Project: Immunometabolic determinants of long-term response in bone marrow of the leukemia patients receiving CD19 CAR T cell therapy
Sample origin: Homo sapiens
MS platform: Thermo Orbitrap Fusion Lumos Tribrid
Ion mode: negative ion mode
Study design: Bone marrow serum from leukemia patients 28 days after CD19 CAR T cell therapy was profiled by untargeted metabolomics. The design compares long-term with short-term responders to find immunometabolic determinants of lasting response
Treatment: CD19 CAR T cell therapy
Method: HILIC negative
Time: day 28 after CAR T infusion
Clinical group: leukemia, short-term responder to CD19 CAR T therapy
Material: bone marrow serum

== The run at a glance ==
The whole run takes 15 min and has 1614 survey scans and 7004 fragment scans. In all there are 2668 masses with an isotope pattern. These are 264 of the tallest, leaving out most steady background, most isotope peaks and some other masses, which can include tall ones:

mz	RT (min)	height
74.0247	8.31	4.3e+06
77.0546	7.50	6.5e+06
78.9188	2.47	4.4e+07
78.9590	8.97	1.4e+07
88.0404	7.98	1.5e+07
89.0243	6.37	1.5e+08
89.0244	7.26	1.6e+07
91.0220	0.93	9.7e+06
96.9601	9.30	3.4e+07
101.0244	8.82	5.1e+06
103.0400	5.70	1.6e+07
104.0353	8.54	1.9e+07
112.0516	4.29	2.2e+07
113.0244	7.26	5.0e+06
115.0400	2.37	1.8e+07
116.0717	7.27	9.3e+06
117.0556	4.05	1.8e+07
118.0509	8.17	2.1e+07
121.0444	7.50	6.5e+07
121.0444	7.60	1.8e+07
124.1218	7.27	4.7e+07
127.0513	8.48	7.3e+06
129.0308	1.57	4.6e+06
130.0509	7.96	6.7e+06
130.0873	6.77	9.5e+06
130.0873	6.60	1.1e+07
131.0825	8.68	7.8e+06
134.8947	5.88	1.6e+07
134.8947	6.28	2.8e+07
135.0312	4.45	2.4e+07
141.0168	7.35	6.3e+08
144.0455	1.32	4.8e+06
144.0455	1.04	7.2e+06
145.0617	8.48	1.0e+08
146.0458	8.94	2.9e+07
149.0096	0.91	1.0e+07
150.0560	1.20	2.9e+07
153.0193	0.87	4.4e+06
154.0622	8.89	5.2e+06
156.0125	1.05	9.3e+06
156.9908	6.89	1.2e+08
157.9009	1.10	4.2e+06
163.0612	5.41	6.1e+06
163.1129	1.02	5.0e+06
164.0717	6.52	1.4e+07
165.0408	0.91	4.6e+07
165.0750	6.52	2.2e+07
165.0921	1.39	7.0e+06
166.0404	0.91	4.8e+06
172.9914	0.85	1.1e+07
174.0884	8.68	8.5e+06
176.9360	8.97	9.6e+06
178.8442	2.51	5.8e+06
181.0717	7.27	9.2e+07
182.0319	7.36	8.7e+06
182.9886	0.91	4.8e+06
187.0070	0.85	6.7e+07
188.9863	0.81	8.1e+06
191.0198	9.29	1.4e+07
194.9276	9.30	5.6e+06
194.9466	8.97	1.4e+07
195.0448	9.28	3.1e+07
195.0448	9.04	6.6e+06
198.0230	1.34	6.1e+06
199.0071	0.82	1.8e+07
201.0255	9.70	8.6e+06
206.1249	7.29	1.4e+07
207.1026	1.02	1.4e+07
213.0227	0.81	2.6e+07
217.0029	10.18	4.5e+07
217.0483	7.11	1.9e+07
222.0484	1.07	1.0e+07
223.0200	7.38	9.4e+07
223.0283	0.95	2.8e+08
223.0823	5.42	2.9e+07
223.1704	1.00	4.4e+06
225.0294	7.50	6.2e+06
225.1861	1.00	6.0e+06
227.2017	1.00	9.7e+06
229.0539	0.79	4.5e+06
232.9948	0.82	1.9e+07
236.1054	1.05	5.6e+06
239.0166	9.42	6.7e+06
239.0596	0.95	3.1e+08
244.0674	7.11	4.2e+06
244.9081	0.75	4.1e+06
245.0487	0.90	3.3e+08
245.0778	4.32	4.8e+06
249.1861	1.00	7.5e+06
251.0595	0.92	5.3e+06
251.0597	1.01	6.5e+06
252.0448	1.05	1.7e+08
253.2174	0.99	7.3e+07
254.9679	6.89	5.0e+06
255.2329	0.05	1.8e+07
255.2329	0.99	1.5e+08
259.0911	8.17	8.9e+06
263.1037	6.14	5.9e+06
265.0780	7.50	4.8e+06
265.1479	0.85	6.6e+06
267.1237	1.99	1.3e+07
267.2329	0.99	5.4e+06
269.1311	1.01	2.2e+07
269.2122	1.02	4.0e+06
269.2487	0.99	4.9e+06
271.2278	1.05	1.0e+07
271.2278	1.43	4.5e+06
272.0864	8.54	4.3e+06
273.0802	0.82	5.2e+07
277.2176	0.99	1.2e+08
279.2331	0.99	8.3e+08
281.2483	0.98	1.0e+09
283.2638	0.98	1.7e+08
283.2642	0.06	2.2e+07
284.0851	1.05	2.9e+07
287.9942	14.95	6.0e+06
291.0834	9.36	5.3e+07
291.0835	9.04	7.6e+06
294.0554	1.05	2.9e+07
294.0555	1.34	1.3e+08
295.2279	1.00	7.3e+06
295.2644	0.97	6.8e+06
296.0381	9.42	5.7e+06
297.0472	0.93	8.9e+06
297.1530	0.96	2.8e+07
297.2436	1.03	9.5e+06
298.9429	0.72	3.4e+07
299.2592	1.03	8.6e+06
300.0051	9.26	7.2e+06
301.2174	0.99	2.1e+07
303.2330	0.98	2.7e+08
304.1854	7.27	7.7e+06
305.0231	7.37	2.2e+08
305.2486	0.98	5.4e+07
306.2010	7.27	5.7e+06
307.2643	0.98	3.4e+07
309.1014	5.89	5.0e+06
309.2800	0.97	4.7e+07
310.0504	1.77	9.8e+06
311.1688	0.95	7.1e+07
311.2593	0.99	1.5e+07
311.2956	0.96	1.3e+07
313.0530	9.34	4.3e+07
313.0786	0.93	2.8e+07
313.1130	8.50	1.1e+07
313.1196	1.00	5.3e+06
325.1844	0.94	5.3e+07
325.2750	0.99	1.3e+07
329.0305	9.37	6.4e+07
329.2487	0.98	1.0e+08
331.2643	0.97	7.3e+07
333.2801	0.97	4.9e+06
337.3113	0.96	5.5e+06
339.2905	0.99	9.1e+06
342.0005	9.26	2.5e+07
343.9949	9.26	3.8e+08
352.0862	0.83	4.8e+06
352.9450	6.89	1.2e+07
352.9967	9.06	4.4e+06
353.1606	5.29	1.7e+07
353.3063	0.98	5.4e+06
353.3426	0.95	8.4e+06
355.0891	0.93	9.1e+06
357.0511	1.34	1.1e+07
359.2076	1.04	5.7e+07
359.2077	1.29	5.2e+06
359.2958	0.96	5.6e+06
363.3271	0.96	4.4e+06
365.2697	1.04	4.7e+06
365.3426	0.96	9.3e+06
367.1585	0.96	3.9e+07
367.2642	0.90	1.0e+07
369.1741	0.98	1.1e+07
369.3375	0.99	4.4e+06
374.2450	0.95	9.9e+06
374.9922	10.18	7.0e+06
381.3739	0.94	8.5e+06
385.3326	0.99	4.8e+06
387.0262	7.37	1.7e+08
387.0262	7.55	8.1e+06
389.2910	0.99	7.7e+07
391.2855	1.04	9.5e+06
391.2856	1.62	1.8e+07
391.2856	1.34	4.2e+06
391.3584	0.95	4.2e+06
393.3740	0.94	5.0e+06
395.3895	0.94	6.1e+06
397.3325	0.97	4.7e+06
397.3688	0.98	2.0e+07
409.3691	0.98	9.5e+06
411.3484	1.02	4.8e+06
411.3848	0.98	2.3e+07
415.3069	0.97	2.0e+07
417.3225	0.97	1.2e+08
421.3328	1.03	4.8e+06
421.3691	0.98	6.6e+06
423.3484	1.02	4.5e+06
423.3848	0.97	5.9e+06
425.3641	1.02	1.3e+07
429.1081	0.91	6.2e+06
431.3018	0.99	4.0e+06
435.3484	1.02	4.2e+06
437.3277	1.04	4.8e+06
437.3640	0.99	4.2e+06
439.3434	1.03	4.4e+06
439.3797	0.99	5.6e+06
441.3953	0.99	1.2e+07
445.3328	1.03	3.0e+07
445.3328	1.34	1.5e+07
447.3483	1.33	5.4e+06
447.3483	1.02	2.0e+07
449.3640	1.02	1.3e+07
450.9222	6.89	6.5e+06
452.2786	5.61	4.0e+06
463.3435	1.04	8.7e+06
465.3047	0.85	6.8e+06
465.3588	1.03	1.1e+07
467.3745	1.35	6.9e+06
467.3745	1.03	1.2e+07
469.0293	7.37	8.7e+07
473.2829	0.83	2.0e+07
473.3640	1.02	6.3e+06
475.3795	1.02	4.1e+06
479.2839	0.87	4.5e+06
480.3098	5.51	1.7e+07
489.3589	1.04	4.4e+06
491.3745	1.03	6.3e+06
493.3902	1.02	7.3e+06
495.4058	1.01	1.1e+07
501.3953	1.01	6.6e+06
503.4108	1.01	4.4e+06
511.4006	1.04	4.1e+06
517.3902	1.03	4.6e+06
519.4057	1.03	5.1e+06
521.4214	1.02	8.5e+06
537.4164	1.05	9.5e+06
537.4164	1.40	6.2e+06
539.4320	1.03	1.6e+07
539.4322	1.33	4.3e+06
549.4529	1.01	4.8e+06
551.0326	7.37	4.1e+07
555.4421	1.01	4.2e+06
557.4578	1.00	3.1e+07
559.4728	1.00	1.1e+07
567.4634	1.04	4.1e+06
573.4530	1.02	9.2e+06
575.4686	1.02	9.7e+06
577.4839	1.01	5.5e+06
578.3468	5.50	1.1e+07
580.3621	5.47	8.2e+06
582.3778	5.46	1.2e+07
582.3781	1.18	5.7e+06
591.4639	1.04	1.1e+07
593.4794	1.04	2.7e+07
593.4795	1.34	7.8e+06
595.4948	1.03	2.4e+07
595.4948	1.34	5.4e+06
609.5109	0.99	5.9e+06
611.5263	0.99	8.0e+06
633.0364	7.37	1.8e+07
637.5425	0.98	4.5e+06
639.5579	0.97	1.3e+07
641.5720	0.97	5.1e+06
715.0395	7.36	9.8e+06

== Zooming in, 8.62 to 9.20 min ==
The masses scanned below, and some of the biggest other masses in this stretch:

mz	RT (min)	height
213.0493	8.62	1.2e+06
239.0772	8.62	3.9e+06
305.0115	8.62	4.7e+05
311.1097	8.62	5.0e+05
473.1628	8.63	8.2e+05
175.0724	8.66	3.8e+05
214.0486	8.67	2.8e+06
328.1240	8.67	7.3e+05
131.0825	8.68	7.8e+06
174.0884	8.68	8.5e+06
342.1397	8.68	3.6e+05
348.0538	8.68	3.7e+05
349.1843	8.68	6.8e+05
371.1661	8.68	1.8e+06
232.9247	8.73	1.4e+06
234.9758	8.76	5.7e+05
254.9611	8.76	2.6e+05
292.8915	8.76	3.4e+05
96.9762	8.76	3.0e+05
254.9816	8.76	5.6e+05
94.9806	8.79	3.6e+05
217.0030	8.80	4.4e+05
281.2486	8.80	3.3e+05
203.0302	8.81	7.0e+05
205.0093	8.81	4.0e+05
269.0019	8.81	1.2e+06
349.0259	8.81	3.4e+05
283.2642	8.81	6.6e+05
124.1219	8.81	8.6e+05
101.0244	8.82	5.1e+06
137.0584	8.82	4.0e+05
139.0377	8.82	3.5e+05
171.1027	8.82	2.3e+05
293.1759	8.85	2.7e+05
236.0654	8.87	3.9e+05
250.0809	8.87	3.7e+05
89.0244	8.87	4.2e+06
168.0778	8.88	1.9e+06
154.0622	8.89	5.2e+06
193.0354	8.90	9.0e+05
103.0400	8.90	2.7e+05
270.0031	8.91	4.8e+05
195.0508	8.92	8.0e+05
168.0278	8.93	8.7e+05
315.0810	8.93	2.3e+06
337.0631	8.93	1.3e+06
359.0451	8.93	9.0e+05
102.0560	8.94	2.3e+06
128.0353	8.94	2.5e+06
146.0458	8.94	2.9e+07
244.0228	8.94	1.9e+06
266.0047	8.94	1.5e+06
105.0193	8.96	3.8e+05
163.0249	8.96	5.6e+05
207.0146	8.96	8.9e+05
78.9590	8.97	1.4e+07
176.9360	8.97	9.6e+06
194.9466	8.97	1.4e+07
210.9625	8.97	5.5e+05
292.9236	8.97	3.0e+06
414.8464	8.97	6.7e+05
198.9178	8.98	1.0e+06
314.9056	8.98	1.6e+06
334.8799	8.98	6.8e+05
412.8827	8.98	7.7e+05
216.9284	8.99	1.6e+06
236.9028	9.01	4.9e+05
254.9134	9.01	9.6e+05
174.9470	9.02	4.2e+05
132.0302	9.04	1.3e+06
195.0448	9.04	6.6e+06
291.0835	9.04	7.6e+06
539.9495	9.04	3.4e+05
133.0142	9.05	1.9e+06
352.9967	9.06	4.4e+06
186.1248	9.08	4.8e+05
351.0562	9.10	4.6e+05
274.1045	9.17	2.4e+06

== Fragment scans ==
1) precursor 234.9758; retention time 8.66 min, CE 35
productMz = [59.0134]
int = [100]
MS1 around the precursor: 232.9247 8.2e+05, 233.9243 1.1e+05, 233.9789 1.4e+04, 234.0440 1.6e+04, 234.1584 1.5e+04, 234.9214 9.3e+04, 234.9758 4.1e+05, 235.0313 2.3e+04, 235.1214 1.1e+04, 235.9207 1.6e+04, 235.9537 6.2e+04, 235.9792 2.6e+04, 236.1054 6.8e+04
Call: Formula candidates: C6H4ClN2O6-, score 0.20. Fragments with one fitting formula: 59.0134 C2H3O2-.

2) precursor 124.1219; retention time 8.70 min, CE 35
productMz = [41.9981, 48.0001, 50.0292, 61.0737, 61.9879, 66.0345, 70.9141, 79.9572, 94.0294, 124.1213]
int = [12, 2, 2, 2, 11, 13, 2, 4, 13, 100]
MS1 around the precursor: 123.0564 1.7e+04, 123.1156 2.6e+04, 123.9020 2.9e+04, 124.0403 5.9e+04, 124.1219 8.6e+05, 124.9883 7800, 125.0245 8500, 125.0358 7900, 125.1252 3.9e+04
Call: Unknown.

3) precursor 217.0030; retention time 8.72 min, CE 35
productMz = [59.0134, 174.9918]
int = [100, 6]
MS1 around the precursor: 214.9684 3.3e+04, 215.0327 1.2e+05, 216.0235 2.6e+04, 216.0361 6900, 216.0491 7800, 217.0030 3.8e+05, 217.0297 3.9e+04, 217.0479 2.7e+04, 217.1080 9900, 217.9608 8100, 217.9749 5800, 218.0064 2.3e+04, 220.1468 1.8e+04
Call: Formula candidates: C4H11O6P2-, score 0.31. Fragments with one fitting formula: 59.0134 C2H3O2-.

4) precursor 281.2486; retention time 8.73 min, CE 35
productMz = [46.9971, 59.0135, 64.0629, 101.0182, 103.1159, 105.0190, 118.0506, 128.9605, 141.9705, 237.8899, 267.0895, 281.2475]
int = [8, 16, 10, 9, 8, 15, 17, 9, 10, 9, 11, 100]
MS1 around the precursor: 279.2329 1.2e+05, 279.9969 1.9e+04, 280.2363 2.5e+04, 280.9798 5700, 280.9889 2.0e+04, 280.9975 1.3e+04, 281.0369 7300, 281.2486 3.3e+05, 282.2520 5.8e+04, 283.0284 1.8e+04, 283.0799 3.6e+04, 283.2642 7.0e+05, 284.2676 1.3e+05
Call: Tentative composition C18H33O2-. This scan alone may not settle the call.

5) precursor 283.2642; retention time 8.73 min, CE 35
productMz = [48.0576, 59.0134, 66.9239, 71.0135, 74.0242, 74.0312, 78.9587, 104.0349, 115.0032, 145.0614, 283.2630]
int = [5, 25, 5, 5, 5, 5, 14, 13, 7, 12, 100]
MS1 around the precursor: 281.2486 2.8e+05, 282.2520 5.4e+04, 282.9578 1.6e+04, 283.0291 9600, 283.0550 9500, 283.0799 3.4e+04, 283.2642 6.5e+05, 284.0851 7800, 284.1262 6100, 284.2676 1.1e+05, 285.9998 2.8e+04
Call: Ion C18H35O2-, likely [M-H]- of C18H36O2; structure open.

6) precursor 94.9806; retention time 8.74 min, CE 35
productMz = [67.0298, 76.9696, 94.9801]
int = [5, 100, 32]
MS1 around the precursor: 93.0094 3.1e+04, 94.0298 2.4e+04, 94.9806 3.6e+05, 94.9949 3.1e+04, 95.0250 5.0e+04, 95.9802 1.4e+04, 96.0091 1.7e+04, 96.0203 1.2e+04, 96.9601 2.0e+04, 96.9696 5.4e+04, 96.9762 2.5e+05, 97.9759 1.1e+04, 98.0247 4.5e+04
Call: Reads as inorganic or metal-containing ion. (p = 0.80)

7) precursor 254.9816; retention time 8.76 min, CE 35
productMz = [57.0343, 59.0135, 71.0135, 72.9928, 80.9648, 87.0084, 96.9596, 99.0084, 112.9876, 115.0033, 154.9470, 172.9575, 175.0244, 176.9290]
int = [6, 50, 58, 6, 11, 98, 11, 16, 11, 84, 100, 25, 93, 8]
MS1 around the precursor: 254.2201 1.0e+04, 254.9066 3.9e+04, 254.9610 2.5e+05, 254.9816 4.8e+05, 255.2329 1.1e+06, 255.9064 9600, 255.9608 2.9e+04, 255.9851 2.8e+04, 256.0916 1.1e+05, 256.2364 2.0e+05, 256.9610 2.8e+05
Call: Ion C6H7O9S-, likely [M-H]- of C6H8O9S; structure open. (p = 0.99) The spectrum may be mixed.
Structure candidates for C6H8O9S [M-H]-, most likely first: Ascorbic acid 3-sulfate, O=C1OC(C(O)CO)C(OS(=O)(=O)O)=C1O, p=0.11 | ascorbic acid 2-sulfate, O=C1OC(C(O)CO)C(O)=C1OS(=O)(=O)O, p=0.11 | none of these, p=0.78
Annotated peaks: 175.0244 = C6H7O6- (SO3 lost) | 115.0033 = C4H3O4- (C2H4O5S lost) | 112.9876 = C4HO4- (C2H6O5S lost) | 99.0084 = C4H3O3- (C2H4O6S lost) | 96.9596 = HO4S- (C6H6O5 lost) | 87.0084 = C3H3O3- (C3H4O6S lost) | 80.9648 = HO3S- (C6H6O6 lost) | 72.9928 = C2HO3- (C4H6O6S lost) | 71.0135 = C3H3O2- (C3H4O7S lost) | 59.0135 = C2H3O2- (C4H4O7S lost) | 57.0343 = C3H5O- (C3H2O8S lost)

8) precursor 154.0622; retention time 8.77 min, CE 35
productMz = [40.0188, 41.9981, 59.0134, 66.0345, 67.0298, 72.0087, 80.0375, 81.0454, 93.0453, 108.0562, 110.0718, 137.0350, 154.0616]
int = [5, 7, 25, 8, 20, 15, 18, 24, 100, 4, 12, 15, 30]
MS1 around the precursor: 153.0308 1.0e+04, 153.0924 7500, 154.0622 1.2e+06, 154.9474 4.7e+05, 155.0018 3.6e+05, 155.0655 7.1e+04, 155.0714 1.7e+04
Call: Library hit: histidine; C6H9N3O2; [M-H]-; NC(Cc1cnc[nH]1)C(=O)O. Compound class: Carboxylic acids and derivatives.
Annotated peaks: 154.0616 = precursor | 137.0350 = C6H5N2O2- (NH3 lost) | 110.0718 = C5H8N3- (CO2 lost) | 108.0562 = C5H6N3- (CH2O2 lost) | 93.0453 = C5H5N2- (CH3NO2 lost) | 81.0454 = C4H5N2- (C2H3NO2 lost) | 80.0375 = C4H4N2-• | 72.0087 = C2H2NO2- (C4H6N2 lost) | 67.0298 = C3H3N2- (C3H5NO2 lost) | 66.0345 = C4H4N- (C2H4N2O2 lost)

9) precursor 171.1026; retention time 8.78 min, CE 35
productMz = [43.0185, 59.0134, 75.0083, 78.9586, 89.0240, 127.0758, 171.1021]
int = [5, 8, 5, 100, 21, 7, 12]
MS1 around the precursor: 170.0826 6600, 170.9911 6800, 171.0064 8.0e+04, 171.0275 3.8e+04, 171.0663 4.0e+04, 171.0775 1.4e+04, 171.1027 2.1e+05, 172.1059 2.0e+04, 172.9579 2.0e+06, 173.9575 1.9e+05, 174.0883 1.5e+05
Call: Ion formula C9H15O3-; adduct and structure open. Some main peaks are unassigned, so the spectrum may be mixed.

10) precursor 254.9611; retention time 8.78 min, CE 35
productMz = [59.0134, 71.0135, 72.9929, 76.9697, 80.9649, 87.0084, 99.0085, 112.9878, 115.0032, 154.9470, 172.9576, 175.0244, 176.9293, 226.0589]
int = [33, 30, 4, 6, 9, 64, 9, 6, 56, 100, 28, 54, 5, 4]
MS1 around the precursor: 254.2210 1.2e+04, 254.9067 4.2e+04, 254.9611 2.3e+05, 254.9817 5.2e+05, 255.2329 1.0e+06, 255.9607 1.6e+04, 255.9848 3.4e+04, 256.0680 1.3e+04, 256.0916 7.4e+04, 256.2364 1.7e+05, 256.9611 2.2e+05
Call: No annotation. The spectrum may be mixed.

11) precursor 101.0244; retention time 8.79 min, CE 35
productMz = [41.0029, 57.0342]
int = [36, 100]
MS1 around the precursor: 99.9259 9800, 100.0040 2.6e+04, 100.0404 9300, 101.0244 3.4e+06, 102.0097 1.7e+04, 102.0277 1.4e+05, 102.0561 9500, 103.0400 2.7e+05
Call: Ion formula C4H5O3-; adduct and structure open. (p = 1.00).
Annotated peaks: 57.0342 = C3H5O- (CO2 lost) | 41.0029 = C2HO- (C2H4O2 lost)

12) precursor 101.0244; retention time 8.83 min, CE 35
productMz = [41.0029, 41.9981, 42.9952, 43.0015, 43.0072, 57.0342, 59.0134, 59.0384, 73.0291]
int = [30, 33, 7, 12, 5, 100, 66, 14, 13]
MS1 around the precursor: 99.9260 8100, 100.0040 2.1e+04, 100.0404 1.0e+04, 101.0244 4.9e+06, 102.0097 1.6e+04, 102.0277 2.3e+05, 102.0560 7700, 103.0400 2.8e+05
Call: Ion formula C4H5O3-; adduct and structure open. (p = 1.00).
Annotated peaks: 73.0291 = C3H5O2- (CO lost) | 59.0134 = C2H3O2- (C2H2O lost) | 57.0342 = C3H5O- (CO2 lost) | 41.0029 = C2HO- (C2H4O2 lost)

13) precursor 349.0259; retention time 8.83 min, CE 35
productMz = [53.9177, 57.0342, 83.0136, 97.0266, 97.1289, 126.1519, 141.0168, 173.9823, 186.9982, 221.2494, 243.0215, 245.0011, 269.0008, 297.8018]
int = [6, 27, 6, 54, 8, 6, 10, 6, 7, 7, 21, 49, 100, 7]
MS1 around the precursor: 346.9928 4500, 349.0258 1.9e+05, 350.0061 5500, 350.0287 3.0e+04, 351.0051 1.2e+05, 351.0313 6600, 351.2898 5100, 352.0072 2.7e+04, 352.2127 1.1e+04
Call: Fragments with one fitting formula: 83.0136 C4H3O2-, 57.0342 C3H5O-.

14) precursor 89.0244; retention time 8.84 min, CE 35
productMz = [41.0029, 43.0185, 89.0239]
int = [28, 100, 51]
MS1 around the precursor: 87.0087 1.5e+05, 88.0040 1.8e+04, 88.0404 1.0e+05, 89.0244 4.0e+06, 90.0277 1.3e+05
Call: Ion formula C3H5O3-; adduct and structure open. (p = 1.00).
Annotated peaks: 89.0239 = precursor | 43.0185 = C2H3O- (CH2O2 lost) | 41.0029 = C2HO- (CH4O2 lost)

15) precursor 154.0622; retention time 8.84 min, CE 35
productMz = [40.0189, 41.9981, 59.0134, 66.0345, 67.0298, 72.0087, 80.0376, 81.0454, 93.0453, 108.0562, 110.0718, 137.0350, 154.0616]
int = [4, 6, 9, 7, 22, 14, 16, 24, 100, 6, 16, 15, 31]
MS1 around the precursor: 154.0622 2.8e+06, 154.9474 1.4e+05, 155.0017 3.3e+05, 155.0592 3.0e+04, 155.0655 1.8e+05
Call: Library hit: histidine; C6H9N3O2; [M-H]-; NC(Cc1cnc[nH]1)C(=O)O. Belongs to Carboxylic acids and derivatives.
Annotated peaks: 154.0616 = precursor | 137.0350 = C6H5N2O2- (NH3 lost) | 110.0718 = C5H8N3- (CO2 lost) | 108.0562 = C5H6N3- (CH2O2 lost) | 93.0453 = C5H5N2- (CH3NO2 lost) | 81.0454 = C4H5N2- (C2H3NO2 lost) | 80.0376 = C4H4N2-• | 72.0087 = C2H2NO2- (C4H6N2 lost) | 67.0298 = C3H3N2- (C3H5NO2 lost) | 66.0345 = C4H4N- (C2H4N2O2 lost)

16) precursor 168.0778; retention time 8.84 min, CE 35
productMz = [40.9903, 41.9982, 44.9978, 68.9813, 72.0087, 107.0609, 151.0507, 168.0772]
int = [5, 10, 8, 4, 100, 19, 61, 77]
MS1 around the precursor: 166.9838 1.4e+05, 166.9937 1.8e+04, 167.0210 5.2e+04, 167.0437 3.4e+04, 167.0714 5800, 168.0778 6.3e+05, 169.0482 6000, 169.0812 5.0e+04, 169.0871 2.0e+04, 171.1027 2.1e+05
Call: Ion formula C7H10N3O2-; adduct and structure open. (p = 1.00). Class: Carboxylic acids and derivatives.
Annotated peaks: 168.0772 = precursor | 151.0507 = C7H7N2O2- (NH3 lost) | 107.0609 = C6H7N2- (CH3NO2 lost) | 72.0087 = C2H2NO2- (C5H8N2 lost) | 44.9978 = CHO2- (C6H9N3 lost) | 41.9982 = CNO- (C6H10N2O lost)

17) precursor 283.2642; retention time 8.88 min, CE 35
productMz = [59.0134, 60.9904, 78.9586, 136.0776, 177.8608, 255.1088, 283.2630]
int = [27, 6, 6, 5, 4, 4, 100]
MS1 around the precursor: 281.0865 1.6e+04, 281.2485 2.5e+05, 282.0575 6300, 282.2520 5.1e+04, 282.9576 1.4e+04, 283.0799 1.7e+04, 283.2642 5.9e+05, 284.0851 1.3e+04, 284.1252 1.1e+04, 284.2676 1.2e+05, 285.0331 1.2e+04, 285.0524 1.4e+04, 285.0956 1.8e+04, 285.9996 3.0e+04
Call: Ion C18H35O2-, likely [M-H]- of C18H36O2; structure open. (p = 0.95).
Structure candidates for C18H36O2 [M-H]-, most likely first: Palmityl acetate, CCCCCCCCCCCCCCCCOC(C)=O, p=0.32 | none of these, p=0.68
Annotated peaks: 283.2630 = precursor | 59.0134 = C2H3O2-

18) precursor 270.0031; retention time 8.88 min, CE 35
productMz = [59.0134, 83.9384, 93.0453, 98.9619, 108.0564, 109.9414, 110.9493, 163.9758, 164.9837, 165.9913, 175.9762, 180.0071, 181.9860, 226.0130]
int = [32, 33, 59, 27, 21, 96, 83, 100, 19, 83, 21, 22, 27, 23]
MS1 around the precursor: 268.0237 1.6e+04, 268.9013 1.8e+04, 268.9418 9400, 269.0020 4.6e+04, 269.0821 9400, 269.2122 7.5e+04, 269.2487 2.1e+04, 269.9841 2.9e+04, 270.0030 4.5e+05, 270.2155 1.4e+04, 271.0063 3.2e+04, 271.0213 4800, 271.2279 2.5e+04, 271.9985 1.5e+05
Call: Losses from the precursor: CO2 to 226.0130. Fragments with one fitting formula: 93.0453 C5H5N2-, 59.0134 C2H3O2-.

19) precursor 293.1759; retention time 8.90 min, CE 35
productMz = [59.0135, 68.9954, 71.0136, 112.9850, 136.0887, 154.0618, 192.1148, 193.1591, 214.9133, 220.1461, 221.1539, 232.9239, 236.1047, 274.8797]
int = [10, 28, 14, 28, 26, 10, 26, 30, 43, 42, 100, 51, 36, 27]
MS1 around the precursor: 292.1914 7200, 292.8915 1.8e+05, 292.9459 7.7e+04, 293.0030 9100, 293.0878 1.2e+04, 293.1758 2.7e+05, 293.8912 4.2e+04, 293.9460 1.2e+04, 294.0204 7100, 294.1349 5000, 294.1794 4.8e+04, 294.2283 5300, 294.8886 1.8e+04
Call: Ion C17H25O4-, likely [M-H]- of C17H26O4; structure open. (p = 0.95). Class: Prenol lipids.
Structure candidates for C17H26O4 [M-H]-, most likely first: CC(C)(C)C1=CC(O)(CCC(=O)O)C=C(C(C)(C)C)C1=O, p=0.43 | 2-(3,5-ditert-butyl-4-hydroxyphenoxy)propanoic acid, CC(Oc1cc(C(C)(C)C)c(O)c(C(C)(C)C)c1)C(=O)O, p=0.04 | CCOC(=O)C1=CC(O)(C(C)(C)C)C(=O)C(C(C)(C)C)=C1, p=0.03 | none of these, p=0.50
Annotated peaks: 236.1047 = C13H16O4-• | 221.1539 = C14H21O2- (C3H4O2 lost) | 220.1461 = C14H20O2-• | 193.1591 = C13H21O- (C4H4O3 lost) | 192.1148 = C12H16O2-• | 136.0887 = C9H12O-• | 71.0136 = C3H3O2- | 59.0135 = C2H3O2-

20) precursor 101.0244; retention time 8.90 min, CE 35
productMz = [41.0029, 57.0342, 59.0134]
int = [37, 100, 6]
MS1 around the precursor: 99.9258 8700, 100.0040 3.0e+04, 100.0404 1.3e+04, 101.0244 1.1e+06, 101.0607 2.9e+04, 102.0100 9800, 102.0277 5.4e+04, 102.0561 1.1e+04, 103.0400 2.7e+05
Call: Ion formula C4H5O3-; adduct and structure open. (p = 1.00).
Annotated peaks: 59.0134 = C2H3O2- (C2H2O lost) | 57.0342 = C3H5O- (CO2 lost) | 41.0029 = C2HO- (C2H4O2 lost)

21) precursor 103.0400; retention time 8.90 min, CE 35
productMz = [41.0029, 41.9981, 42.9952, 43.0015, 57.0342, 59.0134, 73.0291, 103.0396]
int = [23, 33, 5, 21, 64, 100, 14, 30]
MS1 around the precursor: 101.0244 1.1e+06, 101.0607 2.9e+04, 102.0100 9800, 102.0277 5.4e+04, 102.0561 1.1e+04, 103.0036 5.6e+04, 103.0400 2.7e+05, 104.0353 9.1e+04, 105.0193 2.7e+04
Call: Ion formula C4H7O3-; adduct and structure open. (p = 1.00).
Annotated peaks: 103.0396 = precursor | 73.0291 = C3H5O2- (CH2O lost) | 59.0134 = C2H3O2- (C2H4O lost) | 57.0342 = C3H5O- (CH2O2 lost) | 41.0029 = C2HO- (C2H6O2 lost)

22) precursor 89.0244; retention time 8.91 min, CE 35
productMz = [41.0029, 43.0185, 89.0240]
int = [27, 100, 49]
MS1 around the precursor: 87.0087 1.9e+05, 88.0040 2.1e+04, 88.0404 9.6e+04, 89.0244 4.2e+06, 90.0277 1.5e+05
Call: Ion formula C3H5O3-; adduct and structure open. (p = 1.00).
Annotated peaks: 89.0240 = precursor | 43.0185 = C2H3O- (CH2O2 lost) | 41.0029 = C2HO- (CH4O2 lost)

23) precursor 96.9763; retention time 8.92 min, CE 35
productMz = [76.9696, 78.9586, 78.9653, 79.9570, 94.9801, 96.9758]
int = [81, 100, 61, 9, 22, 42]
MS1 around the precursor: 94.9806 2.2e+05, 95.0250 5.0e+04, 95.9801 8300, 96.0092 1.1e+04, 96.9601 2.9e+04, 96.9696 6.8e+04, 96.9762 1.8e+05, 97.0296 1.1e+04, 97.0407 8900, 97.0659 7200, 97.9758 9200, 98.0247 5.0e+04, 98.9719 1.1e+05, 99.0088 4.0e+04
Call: Reads as inorganic or metal-containing ion. (p = 0.80)

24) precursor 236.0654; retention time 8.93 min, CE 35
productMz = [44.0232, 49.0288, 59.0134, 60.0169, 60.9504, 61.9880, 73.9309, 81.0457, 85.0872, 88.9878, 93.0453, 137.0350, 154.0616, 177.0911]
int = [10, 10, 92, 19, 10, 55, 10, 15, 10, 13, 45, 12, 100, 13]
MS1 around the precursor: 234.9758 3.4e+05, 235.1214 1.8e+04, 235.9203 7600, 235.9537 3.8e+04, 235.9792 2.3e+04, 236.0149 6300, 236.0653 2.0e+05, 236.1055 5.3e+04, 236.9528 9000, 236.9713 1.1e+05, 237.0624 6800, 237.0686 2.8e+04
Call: Appears at about the same time as scan 8, and together they fit one molecule, C6H9N3O2, as [M-H]- there and [M-H+CH3COONa]- here. That would make the ion C8H11N3NaO4-.
Annotated peaks: 154.0616 = C6H8N3O2- (C2H3NaO2 lost) | 137.0350 = C6H5N2O2- (C2H6NNaO2 lost) | 93.0453 = C5H5N2- (C3H6NNaO4 lost) | 88.9878 = C2HO4- (C6H10N3Na lost) | 81.0457 = C4H5N2- (C4H6NNaO4 lost) | 59.0134 = C2H3O2- (C6H8N3NaO2 lost) | 49.0288 = CH5O2- (C7H6N3NaO2 lost)

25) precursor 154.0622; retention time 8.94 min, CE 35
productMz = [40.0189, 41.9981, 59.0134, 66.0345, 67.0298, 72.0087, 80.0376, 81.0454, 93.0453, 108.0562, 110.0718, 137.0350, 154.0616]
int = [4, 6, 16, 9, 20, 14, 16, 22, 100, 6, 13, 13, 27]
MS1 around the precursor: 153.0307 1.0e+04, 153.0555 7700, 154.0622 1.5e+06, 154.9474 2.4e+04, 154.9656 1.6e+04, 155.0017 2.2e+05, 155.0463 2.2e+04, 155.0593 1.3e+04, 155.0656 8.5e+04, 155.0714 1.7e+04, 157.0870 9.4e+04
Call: Putatively histidine (C6H9N3O2, [M-H]-): NC(Cc1cnc[nH]1)C(=O)O. Belongs to Carboxylic acids and derivatives.
Annotated peaks: 154.0616 = precursor | 137.0350 = C6H5N2O2- (NH3 lost) | 110.0718 = C5H8N3- (CO2 lost) | 108.0562 = C5H6N3- (CH2O2 lost) | 93.0453 = C5H5N2- (CH3NO2 lost) | 81.0454 = C4H5N2- (C2H3NO2 lost) | 80.0376 = C4H4N2-• | 72.0087 = C2H2NO2- (C4H6N2 lost) | 67.0298 = C3H3N2- (C3H5NO2 lost) | 66.0345 = C4H4N- (C2H4N2O2 lost)

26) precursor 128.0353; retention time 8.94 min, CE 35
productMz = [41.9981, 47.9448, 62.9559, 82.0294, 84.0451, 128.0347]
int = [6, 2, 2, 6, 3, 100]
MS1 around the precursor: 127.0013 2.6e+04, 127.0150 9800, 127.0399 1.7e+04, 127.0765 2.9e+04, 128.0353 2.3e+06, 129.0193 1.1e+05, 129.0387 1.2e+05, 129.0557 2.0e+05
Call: Ion formula C5H6NO3-; adduct and structure open. (p = 1.00).
Annotated peaks: 128.0347 = precursor | 84.0451 = C4H6NO- (CO2 lost) | 82.0294 = C4H4NO- (CH2O2 lost) | 41.9981 = CNO- (C4H6O2 lost)

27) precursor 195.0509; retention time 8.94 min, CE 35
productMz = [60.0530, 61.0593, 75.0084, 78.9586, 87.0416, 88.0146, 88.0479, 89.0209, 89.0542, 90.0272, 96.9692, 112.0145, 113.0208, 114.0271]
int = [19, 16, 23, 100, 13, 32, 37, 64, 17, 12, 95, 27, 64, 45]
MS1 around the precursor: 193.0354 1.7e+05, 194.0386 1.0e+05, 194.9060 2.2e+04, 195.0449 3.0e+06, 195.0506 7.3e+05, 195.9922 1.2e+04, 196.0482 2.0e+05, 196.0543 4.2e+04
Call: Ion formula C6H11O7-; adduct and structure open. This scan alone may not settle the call. Some main peaks are unassigned, so the spectrum may be mixed. The spectrum may be mixed.

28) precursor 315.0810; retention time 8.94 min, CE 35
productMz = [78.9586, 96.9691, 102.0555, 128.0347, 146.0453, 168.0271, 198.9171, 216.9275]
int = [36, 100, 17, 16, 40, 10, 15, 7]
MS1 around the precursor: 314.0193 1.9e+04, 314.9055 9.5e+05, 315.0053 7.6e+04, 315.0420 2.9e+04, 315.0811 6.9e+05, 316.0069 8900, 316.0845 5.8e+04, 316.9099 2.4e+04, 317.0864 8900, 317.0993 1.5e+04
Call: Tentative composition C10H16N2NaO8-. Another ion of the same compound would help confirm this. Some main peaks are unassigned, so the spectrum may be mixed. The spectrum may be mixed.

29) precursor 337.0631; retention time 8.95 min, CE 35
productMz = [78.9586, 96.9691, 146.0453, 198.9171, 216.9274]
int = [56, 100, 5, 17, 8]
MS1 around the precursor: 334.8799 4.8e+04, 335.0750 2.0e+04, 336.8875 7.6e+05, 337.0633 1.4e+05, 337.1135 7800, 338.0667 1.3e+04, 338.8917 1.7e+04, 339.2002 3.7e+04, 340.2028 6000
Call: Reads as inorganic or metal-containing ion. (p = 0.65) The spectrum may be mixed.

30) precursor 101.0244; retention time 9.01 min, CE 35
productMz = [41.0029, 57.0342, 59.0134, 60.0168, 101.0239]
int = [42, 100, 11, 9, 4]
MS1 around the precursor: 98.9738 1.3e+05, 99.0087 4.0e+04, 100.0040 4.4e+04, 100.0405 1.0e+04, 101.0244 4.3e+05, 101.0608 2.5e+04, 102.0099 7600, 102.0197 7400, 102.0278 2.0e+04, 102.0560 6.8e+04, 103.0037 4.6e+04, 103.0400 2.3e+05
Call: Ion formula C4H5O3-; adduct and structure open. (p = 1.00).
Annotated peaks: 101.0239 = precursor | 59.0134 = C2H3O2- (C2H2O lost) | 57.0342 = C3H5O- (CO2 lost) | 41.0029 = C2HO- (C2H4O2 lost)

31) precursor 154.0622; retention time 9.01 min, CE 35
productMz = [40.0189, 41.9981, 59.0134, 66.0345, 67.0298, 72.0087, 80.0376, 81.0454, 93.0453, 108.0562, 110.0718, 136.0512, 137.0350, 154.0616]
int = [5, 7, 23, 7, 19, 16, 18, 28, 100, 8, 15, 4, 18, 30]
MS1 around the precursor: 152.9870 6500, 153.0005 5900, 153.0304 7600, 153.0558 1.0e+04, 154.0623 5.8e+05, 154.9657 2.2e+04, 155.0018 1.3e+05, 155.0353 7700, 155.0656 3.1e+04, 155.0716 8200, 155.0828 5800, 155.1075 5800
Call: C6H9N3O2, seen as [M-H]-. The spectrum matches histidine, NC(Cc1cnc[nH]1)C(=O)O (MSI level 2). Class: Organic acids and derivatives > Carboxylic acids and derivatives.
Annotated peaks: 154.0616 = precursor | 137.0350 = C6H5N2O2- (NH3 lost) | 136.0512 = C6H6N3O- (H2O lost) | 110.0718 = C5H8N3- (CO2 lost) | 108.0562 = C5H6N3- (CH2O2 lost) | 93.0453 = C5H5N2- (CH3NO2 lost) | 81.0454 = C4H5N2- (C2H3NO2 lost) | 80.0376 = C4H4N2-• | 72.0087 = C2H2NO2- (C4H6N2 lost) | 67.0298 = C3H3N2- (C3H5NO2 lost) | 66.0345 = C4H4N- (C2H4N2O2 lost) | 41.9981 = CNO- (C5H8N2O lost) | 40.0189 = C2H2N- (C4H6N2O2 lost)

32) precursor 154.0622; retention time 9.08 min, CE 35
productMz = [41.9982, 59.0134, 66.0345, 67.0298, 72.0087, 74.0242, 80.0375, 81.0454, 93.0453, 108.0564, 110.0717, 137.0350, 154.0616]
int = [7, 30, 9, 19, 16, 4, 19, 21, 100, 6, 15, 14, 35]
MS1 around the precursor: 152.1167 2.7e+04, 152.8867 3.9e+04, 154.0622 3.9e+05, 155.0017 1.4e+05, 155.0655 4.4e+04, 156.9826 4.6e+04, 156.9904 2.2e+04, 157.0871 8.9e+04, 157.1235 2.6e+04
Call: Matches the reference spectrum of histidine. Formula C6H9N3O2, ion [M-H]-, structure NC(Cc1cnc[nH]1)C(=O)O. A positional isomer or stereoisomer could give the same spectrum. Belongs to Organic acids and derivatives > Carboxylic acids and derivatives.
Annotated peaks: 154.0616 = precursor | 137.0350 = C6H5N2O2- (NH3 lost) | 110.0717 = C5H8N3- (CO2 lost) | 108.0564 = C5H6N3- (CH2O2 lost) | 93.0453 = C5H5N2- (CH3NO2 lost) | 81.0454 = C4H5N2- (C2H3NO2 lost) | 80.0375 = C4H4N2-• | 74.0242 = C2H4NO2- glycinate | 72.0087 = C2H2NO2- (C4H6N2 lost) | 67.0298 = C3H3N2- (C3H5NO2 lost) | 66.0345 = C4H4N- (C2H4N2O2 lost)

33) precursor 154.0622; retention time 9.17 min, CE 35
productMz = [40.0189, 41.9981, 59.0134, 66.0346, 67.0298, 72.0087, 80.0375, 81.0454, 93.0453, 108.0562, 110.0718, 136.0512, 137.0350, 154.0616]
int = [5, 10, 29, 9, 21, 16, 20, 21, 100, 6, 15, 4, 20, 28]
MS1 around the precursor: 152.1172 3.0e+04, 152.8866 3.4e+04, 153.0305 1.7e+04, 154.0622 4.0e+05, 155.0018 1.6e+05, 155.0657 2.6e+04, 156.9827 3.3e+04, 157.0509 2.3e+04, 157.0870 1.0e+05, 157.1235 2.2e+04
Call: histidine, C6H9N3O2, [M-H]-, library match (level 2). SMILES OC(=O)C(N)Cc1cnc[nH]1. Class: Carboxylic acids and derivatives.
Annotated peaks: 154.0616 = precursor | 137.0350 = C6H5N2O2- (NH3 lost) | 136.0512 = C6H6N3O- (H2O lost) | 110.0718 = C5H8N3- (CO2 lost) | 108.0562 = C5H6N3- (CH2O2 lost) | 93.0453 = C5H5N2- (CH3NO2 lost) | 81.0454 = C4H5N2- (C2H3NO2 lost) | 80.0375 = C4H4N2-• | 72.0087 = C2H2NO2- (C4H6N2 lost) | 67.0298 = C3H3N2- (C3H5NO2 lost) | 66.0346 = C4H4N- (C2H4N2O2 lost)

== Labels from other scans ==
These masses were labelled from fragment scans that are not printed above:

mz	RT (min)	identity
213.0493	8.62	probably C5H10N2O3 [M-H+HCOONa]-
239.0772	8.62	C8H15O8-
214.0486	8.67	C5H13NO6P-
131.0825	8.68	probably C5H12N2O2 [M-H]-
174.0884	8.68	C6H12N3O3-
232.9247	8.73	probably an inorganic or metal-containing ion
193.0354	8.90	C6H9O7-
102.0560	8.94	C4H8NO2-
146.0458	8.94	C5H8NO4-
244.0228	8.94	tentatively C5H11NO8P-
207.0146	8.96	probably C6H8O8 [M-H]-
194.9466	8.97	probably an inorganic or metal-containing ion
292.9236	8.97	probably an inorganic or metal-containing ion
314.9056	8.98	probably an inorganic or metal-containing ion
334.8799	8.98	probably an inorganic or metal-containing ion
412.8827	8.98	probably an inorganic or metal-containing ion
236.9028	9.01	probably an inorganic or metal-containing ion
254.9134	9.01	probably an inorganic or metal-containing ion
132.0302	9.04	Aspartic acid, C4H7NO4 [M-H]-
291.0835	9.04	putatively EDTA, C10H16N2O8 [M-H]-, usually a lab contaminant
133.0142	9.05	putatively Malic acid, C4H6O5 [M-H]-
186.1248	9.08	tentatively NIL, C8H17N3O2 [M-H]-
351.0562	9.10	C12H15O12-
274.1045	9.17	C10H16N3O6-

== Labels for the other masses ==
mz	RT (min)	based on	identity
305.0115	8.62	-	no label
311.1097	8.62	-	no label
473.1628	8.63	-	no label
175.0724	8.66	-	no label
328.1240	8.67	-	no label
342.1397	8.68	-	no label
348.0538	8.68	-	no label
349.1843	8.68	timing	probably [2M-H]- of the molecule that gives 174.0884 (C6H13N3O3)
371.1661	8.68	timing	probably [2M+Na-2H]- of the molecule that gives 174.0884 (C6H13N3O3)
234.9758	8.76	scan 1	no label
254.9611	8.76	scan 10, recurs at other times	no label (perhaps background, or a peak's tail)
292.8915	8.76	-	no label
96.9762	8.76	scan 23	probably an inorganic or metal-containing ion
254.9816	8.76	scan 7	probably C6H8O9S [M-H]- (the spectrum may be mixed)
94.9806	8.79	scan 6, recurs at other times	probably an inorganic or metal-containing ion (perhaps background, or a peak's tail)
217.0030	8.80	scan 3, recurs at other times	no label (perhaps background, or a peak's tail)
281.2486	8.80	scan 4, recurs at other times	tentatively C18H33O2- (perhaps background, or a peak's tail)
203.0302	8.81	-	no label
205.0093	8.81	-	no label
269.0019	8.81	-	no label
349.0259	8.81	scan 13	no label
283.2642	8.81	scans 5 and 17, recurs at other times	probably C18H36O2 [M-H]- (perhaps background, or a peak's tail)
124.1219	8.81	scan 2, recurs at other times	no label (perhaps background, or a peak's tail)
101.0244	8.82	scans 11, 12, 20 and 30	C4H5O3-
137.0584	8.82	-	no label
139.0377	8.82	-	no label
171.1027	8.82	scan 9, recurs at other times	probably C9H15O3- (the spectrum may be mixed) (perhaps background, or a peak's tail)
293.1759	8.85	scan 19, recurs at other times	probably C17H26O4 [M-H]- (perhaps background, or a peak's tail)
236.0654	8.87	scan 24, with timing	probably [M-H+CH3COONa]- of the molecule that gives 154.0622 (putatively histidine)
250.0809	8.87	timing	probably [M-H+CH3COONa]- of the molecule that gives 168.0778 (C7H11N3O2)
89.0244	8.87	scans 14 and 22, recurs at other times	C3H5O3- (perhaps background, or a peak's tail)
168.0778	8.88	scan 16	C7H10N3O2-, which with 250.0809 fits [M-H]- of C7H11N3O2
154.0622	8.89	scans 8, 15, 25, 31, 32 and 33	putatively histidine, C6H9N3O2 [M-H]-
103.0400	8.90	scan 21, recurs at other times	C4H7O3- (perhaps background, or a peak's tail)
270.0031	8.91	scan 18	no label
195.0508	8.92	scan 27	probably C6H11O7- (the spectrum may be mixed)
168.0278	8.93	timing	probably [M+Na-2H]- of the molecule that gives 146.0458 (C5H9NO4)
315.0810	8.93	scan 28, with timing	probably [2M+Na-2H]- of the molecule that gives 146.0458 (C5H9NO4)
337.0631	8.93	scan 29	probably an inorganic or metal-containing ion
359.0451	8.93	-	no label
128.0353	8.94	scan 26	C5H6NO3-
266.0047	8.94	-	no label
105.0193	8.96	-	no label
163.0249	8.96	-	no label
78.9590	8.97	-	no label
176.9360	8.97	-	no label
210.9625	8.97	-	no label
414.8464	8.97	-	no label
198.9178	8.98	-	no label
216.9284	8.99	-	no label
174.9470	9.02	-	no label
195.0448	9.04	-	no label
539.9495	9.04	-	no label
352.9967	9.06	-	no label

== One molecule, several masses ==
- At 8.68 min, 3 masses probably come from one molecule, C6H13N3O3: 174.0884 [M-H]-, 349.1843 [2M-H]- and 371.1661 [2M+Na-2H]-.
- At 8.88 min, 2 masses probably come from one molecule, C7H11N3O2: 168.0778 [M-H]- and 250.0809 [M-H+CH3COONa]-.
- At 8.89 min, 2 masses probably come from one molecule, putatively histidine (C6H9N3O2): 154.0622 [M-H]- and 236.0654 [M-H+CH3COONa]-.
- At 8.94 min, 3 masses probably come from one molecule, C5H9NO4: 146.0458 [M-H]-, 168.0278 [M+Na-2H]- and 315.0810 [2M+Na-2H]-.